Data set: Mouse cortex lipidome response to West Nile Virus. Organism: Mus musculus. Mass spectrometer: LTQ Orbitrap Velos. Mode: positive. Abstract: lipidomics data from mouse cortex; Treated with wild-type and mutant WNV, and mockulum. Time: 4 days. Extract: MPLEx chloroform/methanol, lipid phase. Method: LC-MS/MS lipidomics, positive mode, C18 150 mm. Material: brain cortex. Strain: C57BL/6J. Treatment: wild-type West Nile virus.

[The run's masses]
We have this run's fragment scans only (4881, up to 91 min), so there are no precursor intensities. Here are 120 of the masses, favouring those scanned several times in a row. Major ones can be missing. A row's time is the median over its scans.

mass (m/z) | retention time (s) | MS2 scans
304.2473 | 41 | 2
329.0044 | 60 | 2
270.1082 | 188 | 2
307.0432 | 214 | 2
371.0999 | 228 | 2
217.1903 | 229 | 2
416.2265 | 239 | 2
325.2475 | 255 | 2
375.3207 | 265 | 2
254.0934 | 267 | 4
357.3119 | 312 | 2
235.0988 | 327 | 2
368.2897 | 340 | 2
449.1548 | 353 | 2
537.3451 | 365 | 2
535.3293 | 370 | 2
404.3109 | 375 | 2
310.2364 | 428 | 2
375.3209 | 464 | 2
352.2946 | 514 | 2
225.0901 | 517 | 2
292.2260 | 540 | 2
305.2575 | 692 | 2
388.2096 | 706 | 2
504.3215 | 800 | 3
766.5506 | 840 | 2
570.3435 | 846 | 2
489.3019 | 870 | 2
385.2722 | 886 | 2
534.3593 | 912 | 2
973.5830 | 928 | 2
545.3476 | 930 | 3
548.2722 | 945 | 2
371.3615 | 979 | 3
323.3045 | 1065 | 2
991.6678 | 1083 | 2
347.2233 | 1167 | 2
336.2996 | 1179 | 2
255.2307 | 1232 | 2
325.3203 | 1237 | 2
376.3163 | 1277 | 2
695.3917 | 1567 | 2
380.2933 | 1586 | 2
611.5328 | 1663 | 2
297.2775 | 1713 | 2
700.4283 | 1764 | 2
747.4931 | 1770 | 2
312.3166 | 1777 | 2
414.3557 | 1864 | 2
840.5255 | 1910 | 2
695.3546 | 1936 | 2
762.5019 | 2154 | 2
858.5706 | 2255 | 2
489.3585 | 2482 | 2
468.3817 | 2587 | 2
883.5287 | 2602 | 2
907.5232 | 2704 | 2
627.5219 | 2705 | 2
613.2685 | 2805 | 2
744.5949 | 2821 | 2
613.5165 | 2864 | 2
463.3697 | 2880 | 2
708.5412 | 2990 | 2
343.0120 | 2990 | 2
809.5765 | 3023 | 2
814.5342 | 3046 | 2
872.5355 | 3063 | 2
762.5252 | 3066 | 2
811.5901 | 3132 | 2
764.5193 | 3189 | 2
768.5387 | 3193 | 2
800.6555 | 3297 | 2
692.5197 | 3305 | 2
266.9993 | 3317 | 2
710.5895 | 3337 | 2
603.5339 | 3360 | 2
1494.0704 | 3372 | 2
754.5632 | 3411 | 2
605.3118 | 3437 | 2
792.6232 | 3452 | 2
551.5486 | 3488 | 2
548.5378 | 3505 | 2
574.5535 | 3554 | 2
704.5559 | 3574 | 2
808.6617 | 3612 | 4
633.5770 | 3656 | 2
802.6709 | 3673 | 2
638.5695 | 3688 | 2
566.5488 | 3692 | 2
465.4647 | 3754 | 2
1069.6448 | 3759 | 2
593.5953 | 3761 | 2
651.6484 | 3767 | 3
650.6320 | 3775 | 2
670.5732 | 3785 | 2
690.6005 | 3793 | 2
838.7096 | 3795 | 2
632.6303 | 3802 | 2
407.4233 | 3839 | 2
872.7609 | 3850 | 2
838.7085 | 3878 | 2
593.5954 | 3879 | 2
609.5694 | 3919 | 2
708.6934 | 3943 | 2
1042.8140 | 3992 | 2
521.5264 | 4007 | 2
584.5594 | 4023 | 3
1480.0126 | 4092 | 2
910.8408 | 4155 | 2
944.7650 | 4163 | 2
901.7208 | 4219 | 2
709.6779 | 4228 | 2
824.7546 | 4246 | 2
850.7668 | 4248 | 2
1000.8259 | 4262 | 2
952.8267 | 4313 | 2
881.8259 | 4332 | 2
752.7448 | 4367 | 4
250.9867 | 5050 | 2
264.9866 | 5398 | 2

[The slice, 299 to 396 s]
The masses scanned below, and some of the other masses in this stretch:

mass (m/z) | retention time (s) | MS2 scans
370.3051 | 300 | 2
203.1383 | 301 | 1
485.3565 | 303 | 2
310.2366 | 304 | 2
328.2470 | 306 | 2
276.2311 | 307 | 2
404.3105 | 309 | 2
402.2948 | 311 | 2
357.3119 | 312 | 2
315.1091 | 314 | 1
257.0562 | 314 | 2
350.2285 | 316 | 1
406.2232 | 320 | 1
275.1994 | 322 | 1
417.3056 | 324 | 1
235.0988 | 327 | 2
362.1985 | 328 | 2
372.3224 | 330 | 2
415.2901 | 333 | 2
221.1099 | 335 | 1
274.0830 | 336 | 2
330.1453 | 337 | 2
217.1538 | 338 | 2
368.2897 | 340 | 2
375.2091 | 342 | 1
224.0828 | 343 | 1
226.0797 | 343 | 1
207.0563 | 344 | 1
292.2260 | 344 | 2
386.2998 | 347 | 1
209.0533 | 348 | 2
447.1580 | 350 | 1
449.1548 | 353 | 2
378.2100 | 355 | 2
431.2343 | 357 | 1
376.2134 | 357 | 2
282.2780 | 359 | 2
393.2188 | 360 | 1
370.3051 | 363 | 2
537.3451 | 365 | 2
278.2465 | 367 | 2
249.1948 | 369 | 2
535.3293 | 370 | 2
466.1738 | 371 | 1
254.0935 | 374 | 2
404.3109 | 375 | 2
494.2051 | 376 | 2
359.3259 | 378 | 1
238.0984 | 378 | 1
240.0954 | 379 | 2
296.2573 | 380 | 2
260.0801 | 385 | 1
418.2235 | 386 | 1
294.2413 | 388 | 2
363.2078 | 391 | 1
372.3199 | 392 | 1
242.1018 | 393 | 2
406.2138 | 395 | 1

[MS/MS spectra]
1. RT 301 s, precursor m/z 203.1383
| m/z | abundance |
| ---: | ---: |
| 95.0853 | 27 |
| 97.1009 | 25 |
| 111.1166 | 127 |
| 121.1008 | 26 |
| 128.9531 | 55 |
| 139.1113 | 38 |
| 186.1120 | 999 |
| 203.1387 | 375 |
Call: Tentative composition C9H19N2O3+. (p = 0.83).
Fragment ions:
203.1387 = C9H19N2O3+ precursor
186.1120 = C9H16NO3+ (NH3 lost)
111.1166 = C8H15+ (CH4N2O3 lost)

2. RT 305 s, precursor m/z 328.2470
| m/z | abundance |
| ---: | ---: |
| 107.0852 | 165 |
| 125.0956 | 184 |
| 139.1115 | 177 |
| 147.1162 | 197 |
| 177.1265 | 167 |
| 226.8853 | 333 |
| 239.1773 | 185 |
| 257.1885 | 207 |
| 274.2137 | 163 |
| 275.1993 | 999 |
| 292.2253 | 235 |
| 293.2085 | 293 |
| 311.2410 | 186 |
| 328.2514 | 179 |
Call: The ion is C18H34NO4+. (p = 1.00).
Fragment ions:
328.2514 = C18H34NO4+ precursor
292.2253 = C18H30NO2+ (2 H2O lost)
275.1993 = C18H27O2+ (2 H2O + NH3 lost)
257.1885 = C18H25O+
177.1265 = C12H17O+
147.1162 = C11H15+
139.1115 = C9H15O+ (C9H19NO3 lost)
125.0956 = C8H13O+
107.0852 = C8H11+

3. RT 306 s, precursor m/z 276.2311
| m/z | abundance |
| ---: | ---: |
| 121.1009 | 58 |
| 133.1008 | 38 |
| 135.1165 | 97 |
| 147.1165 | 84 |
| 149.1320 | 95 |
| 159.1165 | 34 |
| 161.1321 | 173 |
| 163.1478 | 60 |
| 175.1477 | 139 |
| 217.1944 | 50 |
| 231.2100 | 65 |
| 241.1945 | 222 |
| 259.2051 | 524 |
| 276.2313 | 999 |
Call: The ion is C18H30NO+. (p = 0.98).
Fragment ions:
276.2313 = C18H30NO+ precursor
259.2051 = C18H27O+ (NH3 lost)
241.1945 = C18H25+ (H2O + NH3 lost)
231.2100 = C17H27+ (CH3NO lost)
217.1944 = C16H25+ (C2H5NO lost)
175.1477 = C13H19+ (C5H11NO lost)
163.1478 = C12H19+ (C6H11NO lost)
161.1321 = C12H17+ (C6H13NO lost)
159.1165 = C12H15+ (C6H15NO lost)
149.1320 = C11H17+ (C7H13NO lost)
147.1165 = C11H15+ (C7H15NO lost)
135.1165 = C10H15+ (C8H15NO lost)
133.1008 = C10H13+ (C8H17NO lost)
121.1009 = C9H13+ (C9H17NO lost)

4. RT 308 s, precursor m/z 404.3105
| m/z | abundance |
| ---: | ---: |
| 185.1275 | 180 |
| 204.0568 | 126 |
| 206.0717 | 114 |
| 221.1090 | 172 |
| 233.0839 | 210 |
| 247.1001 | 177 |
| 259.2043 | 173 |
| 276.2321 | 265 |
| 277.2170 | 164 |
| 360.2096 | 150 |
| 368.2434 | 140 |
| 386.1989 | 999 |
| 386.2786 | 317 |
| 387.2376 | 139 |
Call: Formula: undetermined. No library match.

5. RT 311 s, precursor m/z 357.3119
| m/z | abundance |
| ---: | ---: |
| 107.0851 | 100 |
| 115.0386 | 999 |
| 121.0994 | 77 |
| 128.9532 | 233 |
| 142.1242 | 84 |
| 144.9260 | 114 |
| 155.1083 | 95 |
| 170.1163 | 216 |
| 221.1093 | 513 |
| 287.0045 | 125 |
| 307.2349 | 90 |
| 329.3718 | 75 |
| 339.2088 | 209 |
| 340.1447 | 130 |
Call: Small ions: 115.0386 C5H7O3+, 107.0851 C8H11+. Formula: undetermined. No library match.

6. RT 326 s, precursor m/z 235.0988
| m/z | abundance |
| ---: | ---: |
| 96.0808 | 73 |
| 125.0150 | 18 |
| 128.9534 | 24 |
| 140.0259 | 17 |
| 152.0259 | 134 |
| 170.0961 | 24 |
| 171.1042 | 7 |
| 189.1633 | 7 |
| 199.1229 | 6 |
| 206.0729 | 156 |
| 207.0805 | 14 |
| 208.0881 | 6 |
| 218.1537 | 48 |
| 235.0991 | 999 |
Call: Formula C13H15ClN2 ([M+H]+), rings plus double bonds: 7. No structure assigned.
Fragment ions:
235.0991 = C13H16ClN2+ precursor
208.0881 = C12H15ClN+ (HCN lost)
206.0729 = C12H13ClN+ (CH3N lost)
170.0961 = C12H12N+ (CH4ClN lost)
152.0259 = C8H7ClN+ (C5H9N lost)
140.0259 = C7H7ClN+ (C6H9N lost)
125.0150 = C7H6Cl+ (C6H10N2 lost)
96.0808 = C6H10N+ (C7H6ClN lost)

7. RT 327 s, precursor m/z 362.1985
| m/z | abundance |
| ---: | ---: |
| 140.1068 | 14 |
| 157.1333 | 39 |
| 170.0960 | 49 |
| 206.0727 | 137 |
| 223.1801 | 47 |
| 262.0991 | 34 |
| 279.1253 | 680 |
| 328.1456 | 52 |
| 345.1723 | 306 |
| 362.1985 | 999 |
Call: Neutral losses: NH3 to 345.1723. Formula candidates: C20H29ClN3O+ 0.57. Top candidate: [M+H]+ of C20H28ClN3O. If C20H29ClN3O+: peaks explained: 345.1723 C20H26ClN2O+, 279.1253 C15H20ClN2O+, 262.0991 C15H17ClNO+, 223.1801 C13H23N2O+, 206.0727 C12H13ClN+, 170.0960 C12H12N+, 157.1333 C8H17N2O+. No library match.

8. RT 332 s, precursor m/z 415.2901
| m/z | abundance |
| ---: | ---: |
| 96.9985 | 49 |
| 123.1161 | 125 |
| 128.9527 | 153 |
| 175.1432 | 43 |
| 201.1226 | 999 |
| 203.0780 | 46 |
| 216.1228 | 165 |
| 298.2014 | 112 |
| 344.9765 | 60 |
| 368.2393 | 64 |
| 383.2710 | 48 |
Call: Small ions: 123.1161 C9H15+. Formula candidates: C20H39N4O5+ 0.36. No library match.

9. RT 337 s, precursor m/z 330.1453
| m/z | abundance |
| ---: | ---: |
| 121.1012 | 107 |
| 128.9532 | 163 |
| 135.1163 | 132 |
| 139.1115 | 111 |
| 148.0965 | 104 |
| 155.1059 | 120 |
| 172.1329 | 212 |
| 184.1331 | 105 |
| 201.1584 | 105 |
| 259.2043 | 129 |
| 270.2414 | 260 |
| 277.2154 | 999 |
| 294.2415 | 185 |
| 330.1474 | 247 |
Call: Small ions: 172.1329 C9H18NO2+, 148.0965 C6H14NO3+, 139.1115 C9H15O+, 135.1163 C10H15+, 121.1012 C9H13+. Formula: undetermined. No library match.

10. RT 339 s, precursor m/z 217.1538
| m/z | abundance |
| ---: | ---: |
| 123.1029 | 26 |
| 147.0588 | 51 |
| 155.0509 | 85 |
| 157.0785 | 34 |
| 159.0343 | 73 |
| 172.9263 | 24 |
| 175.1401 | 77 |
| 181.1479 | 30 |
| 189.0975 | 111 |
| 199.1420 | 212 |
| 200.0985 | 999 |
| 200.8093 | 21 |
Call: Tentative composition C10H21N2O3+. This scan alone may not settle the call. Much of the strong signal is not assigned to this ion.

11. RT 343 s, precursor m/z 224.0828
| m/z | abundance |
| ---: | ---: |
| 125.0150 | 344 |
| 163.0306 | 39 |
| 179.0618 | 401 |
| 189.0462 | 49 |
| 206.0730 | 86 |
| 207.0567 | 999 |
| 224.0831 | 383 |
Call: Formula C12H14ClNO, ion [M+H]+. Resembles Norketamine (NC1(c2ccccc2Cl)CCCCC1=O) but not peak for peak; possibly an isomer.
Fragment ions:
224.0831 = C12H15ClNO+ precursor
207.0567 = C12H12ClO+ (NH3 lost)
206.0730 = C12H13ClN+ (H2O lost)
189.0462 = C12H10Cl+ (H2O + NH3 lost)
179.0618 = C11H12Cl+ (CH3NO lost)
163.0306 = C10H8Cl+ (C2H7NO lost)
125.0150 = C7H6Cl+ (C5H9NO lost)

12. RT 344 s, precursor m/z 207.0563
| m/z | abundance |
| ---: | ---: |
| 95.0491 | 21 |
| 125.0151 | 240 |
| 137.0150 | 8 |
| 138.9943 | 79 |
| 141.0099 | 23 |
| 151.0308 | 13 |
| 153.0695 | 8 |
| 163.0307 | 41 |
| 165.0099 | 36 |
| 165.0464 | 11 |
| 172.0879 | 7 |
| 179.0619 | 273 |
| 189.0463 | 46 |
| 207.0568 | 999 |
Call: Appears at about the same time as scan 11, and the two masses fit one molecule, C12H14ClNO, as [M+H]+ there and [M+H-NH3]+ here. So this ion is probably C12H12ClO+.
Fragment ions:
207.0568 = C12H12ClO+ precursor
189.0463 = C12H10Cl+ (H2O lost)
179.0619 = C11H12Cl+ (CO lost)
165.0099 = C9H6ClO+ (C3H6 lost)
163.0307 = C10H8Cl+ (C2H4O lost)
151.0308 = C9H8Cl+ (C3H4O lost)
141.0099 = C7H6ClO+ (C5H6 lost)
138.9943 = C7H4ClO+ (C5H8 lost)
125.0151 = C7H6Cl+ (C5H6O lost)
95.0491 = C6H7O+ (C6H5Cl lost)
Structure candidates, most likely first:
2-(2-chlorophenyl)-2-hydroxycyclohexan-1-one, O=C1CCCCC1(O)c1ccccc1Cl as [M+H-H2O]+, p=22%
2-(4-chlorophenyl)cyclohex-2-en-1-one, O=C1CCCC=C1c1ccc(Cl)cc1 as [M+H]+, p=4%
2-[(2-chlorophenyl)methylidene]cyclopentan-1-one, O=C1CCCC1=Cc1ccccc1Cl as [M+H]+, p=4%
none of these, p=70%

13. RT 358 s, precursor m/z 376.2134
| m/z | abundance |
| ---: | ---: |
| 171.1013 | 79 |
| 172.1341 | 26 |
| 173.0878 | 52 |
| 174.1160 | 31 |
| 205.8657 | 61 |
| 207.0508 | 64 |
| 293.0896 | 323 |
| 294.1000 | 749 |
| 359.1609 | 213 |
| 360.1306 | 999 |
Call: Tentative composition C21H31ClN3O+. This scan alone may not settle the call. Much of the strong signal is not assigned to this ion.

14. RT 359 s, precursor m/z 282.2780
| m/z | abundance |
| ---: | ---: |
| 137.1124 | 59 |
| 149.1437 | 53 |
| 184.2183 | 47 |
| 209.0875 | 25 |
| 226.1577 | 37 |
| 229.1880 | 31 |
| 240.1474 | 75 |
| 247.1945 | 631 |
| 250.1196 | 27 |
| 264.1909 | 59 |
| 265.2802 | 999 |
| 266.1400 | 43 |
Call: Tentative composition C18H36NO+. Much of the strong signal is not assigned to this ion.

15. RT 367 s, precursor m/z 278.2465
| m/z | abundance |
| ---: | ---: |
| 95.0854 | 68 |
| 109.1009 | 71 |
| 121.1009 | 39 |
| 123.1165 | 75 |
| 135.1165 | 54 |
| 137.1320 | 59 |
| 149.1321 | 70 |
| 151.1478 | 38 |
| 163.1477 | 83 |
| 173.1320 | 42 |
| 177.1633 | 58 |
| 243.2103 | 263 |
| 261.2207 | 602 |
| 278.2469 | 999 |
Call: The ion is C18H32NO+. (p = 0.99).
Fragment ions:
278.2469 = C18H32NO+ precursor
261.2207 = C18H29O+ (NH3 lost)
243.2103 = C18H27+ (H2O + NH3 lost)
177.1633 = C13H21+ (C5H11NO lost)
163.1477 = C12H19+ (C6H13NO lost)
151.1478 = C11H19+ (C7H13NO lost)
149.1321 = C11H17+ (C7H15NO lost)
137.1320 = C10H17+ (C8H15NO lost)
135.1165 = C10H15+ (C8H17NO lost)
123.1165 = C9H15+ (C9H17NO lost)
121.1009 = C9H13+ (C9H19NO lost)
109.1009 = C8H13+ (C10H19NO lost)
95.0854 = C7H11+ (C11H21NO lost)

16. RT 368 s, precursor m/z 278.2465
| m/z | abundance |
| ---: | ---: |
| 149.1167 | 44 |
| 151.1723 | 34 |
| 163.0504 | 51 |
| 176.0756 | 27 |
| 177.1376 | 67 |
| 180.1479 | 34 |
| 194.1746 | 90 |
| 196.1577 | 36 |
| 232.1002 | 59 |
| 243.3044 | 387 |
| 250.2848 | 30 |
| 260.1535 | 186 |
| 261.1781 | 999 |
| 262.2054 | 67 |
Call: The ion is C18H32NO+. This scan alone may not settle the call. Much of the strong signal is not assigned to this ion.

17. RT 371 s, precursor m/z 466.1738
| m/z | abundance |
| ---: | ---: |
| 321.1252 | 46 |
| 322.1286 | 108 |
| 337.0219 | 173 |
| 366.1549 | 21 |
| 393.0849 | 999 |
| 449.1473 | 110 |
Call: Neutral losses: NH3 to 449.1473. Formula: undetermined. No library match.

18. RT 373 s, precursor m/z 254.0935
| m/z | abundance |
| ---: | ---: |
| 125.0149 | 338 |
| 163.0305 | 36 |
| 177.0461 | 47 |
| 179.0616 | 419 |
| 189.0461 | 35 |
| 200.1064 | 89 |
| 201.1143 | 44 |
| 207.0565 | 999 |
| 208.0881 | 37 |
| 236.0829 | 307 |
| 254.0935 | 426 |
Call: [M+H]+ of C13H16ClNO2; best candidate, uncertain: 2-(2-chlorophenyl)-2-[hydroxy(methyl)amino]cyclohexan-1-one, CN(O)C1(c2ccccc2Cl)CCCCC1=O. (p = 0.56).
Fragment ions:
254.0935 = C13H17ClNO2+ precursor
236.0829 = C13H15ClNO+ (H2O lost)
207.0565 = C12H12ClO+ (CH5NO lost)
200.1064 = C13H14NO+
179.0616 = C11H12Cl+ (C2H5NO2 lost)
177.0461 = C11H10Cl+ (C2H7NO2 lost)
125.0149 = C7H6Cl+ (C6H11NO2 lost)
Structure candidates for C13H16ClNO2 [M+H]+, most likely first:
2-(2-chlorophenyl)-2-[hydroxy(methyl)amino]cyclohexan-1-one, CN(O)C1(c2ccccc2Cl)CCCCC1=O, p=56%
Cyclohexanone, 2-(2-chlorophenyl)-6-hydroxy-2-(methylamino), CNC1(c2ccccc2Cl)CCCC(O)C1=O, p=14%
none of these, p=30%

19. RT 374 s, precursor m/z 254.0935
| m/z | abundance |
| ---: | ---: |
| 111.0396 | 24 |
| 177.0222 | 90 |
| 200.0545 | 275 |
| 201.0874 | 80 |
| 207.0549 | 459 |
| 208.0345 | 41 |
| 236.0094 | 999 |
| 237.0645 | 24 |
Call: The ion is C13H17ClNO2+. This scan alone may not settle the call. Much of the strong signal is not assigned to this ion.

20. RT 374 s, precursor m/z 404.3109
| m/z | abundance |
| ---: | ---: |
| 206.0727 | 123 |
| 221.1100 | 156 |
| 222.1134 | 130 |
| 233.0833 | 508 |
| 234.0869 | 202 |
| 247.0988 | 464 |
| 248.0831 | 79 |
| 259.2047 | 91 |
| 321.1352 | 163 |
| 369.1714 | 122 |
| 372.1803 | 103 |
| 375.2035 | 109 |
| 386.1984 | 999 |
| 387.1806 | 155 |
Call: Formula: undetermined. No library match.

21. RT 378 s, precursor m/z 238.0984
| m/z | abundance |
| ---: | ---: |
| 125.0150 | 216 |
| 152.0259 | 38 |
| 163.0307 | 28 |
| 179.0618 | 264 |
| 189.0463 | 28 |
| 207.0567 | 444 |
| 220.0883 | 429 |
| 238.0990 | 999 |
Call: [M+H]+ of Ketamine (C13H16ClNO); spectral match. CNC1(c2ccccc2Cl)CCCCC1=O No standard was run, so an isomer is possible.
Fragment ions:
238.0990 = C13H17ClNO+ precursor
220.0883 = C13H15ClN+ (H2O lost)
207.0567 = C12H12ClO+ (CH5N lost)
189.0463 = C12H10Cl+
179.0618 = C11H12Cl+ (C2H5NO lost)
163.0307 = C10H8Cl+ (C3H9NO lost)
152.0259 = C8H7ClN+ (C5H10O lost)
125.0150 = C7H6Cl+ chlorobenzyl

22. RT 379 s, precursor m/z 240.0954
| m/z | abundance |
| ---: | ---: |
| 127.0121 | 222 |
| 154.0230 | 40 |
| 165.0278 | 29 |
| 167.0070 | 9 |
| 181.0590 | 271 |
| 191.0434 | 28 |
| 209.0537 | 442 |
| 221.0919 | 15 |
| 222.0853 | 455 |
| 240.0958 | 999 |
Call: Tentative composition C13H17ClNO+. What was isolated is the M+2 isotope of that ion.

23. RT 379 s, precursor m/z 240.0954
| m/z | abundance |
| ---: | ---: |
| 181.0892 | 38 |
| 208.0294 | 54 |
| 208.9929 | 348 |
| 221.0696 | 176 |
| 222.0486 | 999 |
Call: Tentative composition C13H17ClNO+. What was isolated is the M+2 isotope of that ion.

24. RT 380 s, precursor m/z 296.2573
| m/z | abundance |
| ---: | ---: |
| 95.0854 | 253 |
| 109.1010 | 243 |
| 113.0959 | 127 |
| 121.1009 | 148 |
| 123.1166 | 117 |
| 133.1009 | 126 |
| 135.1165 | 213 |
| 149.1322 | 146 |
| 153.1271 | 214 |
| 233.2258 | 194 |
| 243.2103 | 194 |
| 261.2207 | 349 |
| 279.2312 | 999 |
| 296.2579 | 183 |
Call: The ion is C18H34NO2+. (p = 1.00).
Fragment ions:
296.2579 = C18H34NO2+ precursor
279.2312 = C18H31O2+ (NH3 lost)
261.2207 = C18H29O+ (H2O + NH3 lost)
243.2103 = C18H27+ (2 H2O + NH3 lost)
233.2258 = C17H29+ (CH5NO2 lost)
153.1271 = C10H17O+ (C8H17NO lost)
149.1322 = C11H17+ (C7H17NO2 lost)
135.1165 = C10H15+ (C8H19NO2 lost)
133.1009 = C10H13+
123.1166 = C9H15+ (C9H19NO2 lost)
121.1009 = C9H13+ (C9H21NO2 lost)
113.0959 = C7H13O+ (C11H21NO lost)
109.1010 = C8H13+ (C10H21NO2 lost)
95.0854 = C7H11+

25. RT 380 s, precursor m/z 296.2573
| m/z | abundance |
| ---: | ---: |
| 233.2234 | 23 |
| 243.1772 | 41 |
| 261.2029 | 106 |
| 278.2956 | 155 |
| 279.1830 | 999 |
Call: Tentative composition C18H34NO2+. Much of the strong signal is not assigned to this ion.

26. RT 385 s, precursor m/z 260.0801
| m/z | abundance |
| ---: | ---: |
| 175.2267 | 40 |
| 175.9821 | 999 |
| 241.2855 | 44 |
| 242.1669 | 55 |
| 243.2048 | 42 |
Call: The ion is C13H16ClNNaO+. Another ion of the same compound would help confirm this. Much of the strong signal is not assigned to this ion.

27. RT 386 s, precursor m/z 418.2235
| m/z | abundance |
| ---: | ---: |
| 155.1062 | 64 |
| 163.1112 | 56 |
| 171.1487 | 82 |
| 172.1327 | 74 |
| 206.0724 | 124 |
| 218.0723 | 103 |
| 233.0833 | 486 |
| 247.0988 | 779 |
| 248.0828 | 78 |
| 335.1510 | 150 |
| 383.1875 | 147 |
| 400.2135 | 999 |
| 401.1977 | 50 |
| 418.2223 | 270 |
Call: Ion C23H33ClN3O2+, likely [M+H]+ of C23H32ClN3O2; structure open. (p = 0.73).
Fragment ions:
418.2223 = C23H33ClN3O2+ precursor
401.1977 = C23H30ClN2O2+ (NH3 lost)
400.2135 = C23H31ClN3O+ (H2O lost)
383.1875 = C23H28ClN2O+ (H2O + NH3 lost)
335.1510 = C18H24ClN2O2+ (C5H9N lost)
248.0828 = C14H15ClNO+ (C9H18N2O lost)
247.0988 = C14H16ClN2+ (C9H17NO2 lost)
233.0833 = C13H14ClN2+ (C10H19NO2 lost)
218.0723 = C13H13ClN+
206.0724 = C12H13ClN+
172.1327 = C9H18NO2+
171.1487 = C9H19N2O+
163.1112 = C11H15O+
155.1062 = C9H15O2+

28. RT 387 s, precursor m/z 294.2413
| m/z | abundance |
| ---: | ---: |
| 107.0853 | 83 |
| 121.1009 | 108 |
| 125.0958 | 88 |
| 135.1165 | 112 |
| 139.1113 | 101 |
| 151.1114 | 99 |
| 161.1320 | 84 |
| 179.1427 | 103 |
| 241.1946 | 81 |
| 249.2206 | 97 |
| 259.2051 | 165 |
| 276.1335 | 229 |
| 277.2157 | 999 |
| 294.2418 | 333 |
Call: The ion is C18H32NO2+. (p = 0.98).
Fragment ions:
294.2418 = C18H32NO2+ precursor
277.2157 = C18H29O2+ (NH3 lost)
259.2051 = C18H27O+ (H2O + NH3 lost)
249.2206 = C17H29O+ (CH3NO lost)
241.1946 = C18H25+ (2 H2O + NH3 lost)
179.1427 = C12H19O+ (C6H13NO lost)
161.1320 = C12H17+ (C6H15NO2 lost)
151.1114 = C10H15O+ (C8H17NO lost)
139.1113 = C9H15O+ (C9H17NO lost)
135.1165 = C10H15+ (C8H17NO2 lost)
125.0958 = C8H13O+ (C10H19NO lost)
121.1009 = C9H13+ (C9H19NO2 lost)
107.0853 = C8H11+ (C10H21NO2 lost)

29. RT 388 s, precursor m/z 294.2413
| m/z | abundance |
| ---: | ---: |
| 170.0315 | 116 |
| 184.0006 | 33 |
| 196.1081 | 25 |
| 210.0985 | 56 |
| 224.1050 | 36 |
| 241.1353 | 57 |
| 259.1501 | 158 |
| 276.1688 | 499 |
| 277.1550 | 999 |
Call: Tentative composition C18H32NO2+. Much of the strong signal is not assigned to this ion.

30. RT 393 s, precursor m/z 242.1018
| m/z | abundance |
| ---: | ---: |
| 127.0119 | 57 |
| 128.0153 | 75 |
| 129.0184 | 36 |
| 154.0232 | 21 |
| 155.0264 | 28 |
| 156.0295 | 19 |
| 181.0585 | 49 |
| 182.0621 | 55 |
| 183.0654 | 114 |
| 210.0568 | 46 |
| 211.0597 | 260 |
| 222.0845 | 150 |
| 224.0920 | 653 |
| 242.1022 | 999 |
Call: Tentative composition C11H16NO5+. This scan alone may not settle the call. (p = 0.63).
Fragment ions:
242.1022 = C11H16NO5+ precursor
224.0920 = C11H14NO4+ (H2O lost)
211.0597 = C10H11O5+ (CH5N lost)
183.0654 = C9H11O4+ (C2H5NO lost)

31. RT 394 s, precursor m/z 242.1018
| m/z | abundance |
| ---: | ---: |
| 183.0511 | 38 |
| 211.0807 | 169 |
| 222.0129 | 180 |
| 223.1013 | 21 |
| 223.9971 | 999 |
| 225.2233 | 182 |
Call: Tentative composition C11H16NO5+. This scan alone may not settle the call. Much of the strong signal is not assigned to this ion.

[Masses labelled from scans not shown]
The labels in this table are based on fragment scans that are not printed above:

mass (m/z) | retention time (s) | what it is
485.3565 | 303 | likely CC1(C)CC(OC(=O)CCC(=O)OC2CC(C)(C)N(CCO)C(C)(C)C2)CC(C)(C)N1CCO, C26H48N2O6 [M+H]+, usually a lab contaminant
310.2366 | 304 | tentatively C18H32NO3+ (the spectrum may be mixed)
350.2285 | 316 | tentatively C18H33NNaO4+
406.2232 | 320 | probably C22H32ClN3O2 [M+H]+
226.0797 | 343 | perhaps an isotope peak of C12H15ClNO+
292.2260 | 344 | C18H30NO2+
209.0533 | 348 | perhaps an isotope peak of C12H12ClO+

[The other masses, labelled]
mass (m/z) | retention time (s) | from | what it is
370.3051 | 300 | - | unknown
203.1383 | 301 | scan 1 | tentatively C9H19N2O3+
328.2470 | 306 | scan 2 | C18H34NO4+
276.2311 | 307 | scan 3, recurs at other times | C18H30NO+ (perhaps background, or a peak's tail)
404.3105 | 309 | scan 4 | unknown
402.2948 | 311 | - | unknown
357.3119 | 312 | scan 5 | unknown
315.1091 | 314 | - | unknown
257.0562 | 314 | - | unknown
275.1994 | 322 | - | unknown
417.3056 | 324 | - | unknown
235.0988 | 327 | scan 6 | probably C13H15ClN2 [M+H]+
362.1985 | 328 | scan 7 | unknown
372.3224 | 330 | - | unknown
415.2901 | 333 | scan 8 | unknown
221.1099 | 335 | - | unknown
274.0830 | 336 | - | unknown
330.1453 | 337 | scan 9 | unknown
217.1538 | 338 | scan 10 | tentatively C10H21N2O3+ (the spectrum may be mixed)
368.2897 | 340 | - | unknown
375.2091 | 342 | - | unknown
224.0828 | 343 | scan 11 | tentatively Norketamine or an isomer, C12H14ClNO [M+H]+
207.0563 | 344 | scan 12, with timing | probably [M+H-NH3]+ of the molecule that gives 224.0828 (tentatively Norketamine or an isomer)
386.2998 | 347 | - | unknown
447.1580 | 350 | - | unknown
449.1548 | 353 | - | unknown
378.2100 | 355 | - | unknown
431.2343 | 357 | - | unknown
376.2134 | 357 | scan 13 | tentatively C21H31ClN3O+ (the spectrum may be mixed)
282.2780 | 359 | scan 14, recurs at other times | tentatively C18H36NO+ (the spectrum may be mixed) (perhaps background, or a peak's tail)
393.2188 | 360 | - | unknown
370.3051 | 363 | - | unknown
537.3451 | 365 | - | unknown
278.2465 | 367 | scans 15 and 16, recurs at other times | C18H32NO+ (perhaps background, or a peak's tail)
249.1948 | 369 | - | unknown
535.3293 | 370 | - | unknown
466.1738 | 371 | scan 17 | unknown
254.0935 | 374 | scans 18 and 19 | tentatively 2-(2-chlorophenyl)-2-[hydroxy(methyl)amino]cyclohexan-1-one, C13H16ClNO2 [M+H]+
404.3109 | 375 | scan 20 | unknown
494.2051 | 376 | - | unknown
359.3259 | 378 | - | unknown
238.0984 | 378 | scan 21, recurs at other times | putatively Ketamine, C13H16ClNO [M+H]+ (perhaps background, or a peak's tail)
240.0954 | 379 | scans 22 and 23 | perhaps an isotope peak of C13H17ClNO+
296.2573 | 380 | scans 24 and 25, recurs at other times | C18H34NO2+ (perhaps background, or a peak's tail)
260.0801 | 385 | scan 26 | probably C13H16ClNNaO+ (the spectrum may be mixed)
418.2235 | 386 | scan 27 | probably C23H32ClN3O2 [M+H]+
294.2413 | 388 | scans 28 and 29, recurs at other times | C18H32NO2+ (perhaps background, or a peak's tail)
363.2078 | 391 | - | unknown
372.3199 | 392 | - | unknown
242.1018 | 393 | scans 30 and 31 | tentatively C11H16NO5+
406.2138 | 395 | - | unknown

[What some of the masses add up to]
- At 343 s, 2 masses probably come from one molecule, tentatively Norketamine or an isomer (C12H14ClNO): 224.0828 [M+H]+ and 207.0563 [M+H-NH3]+.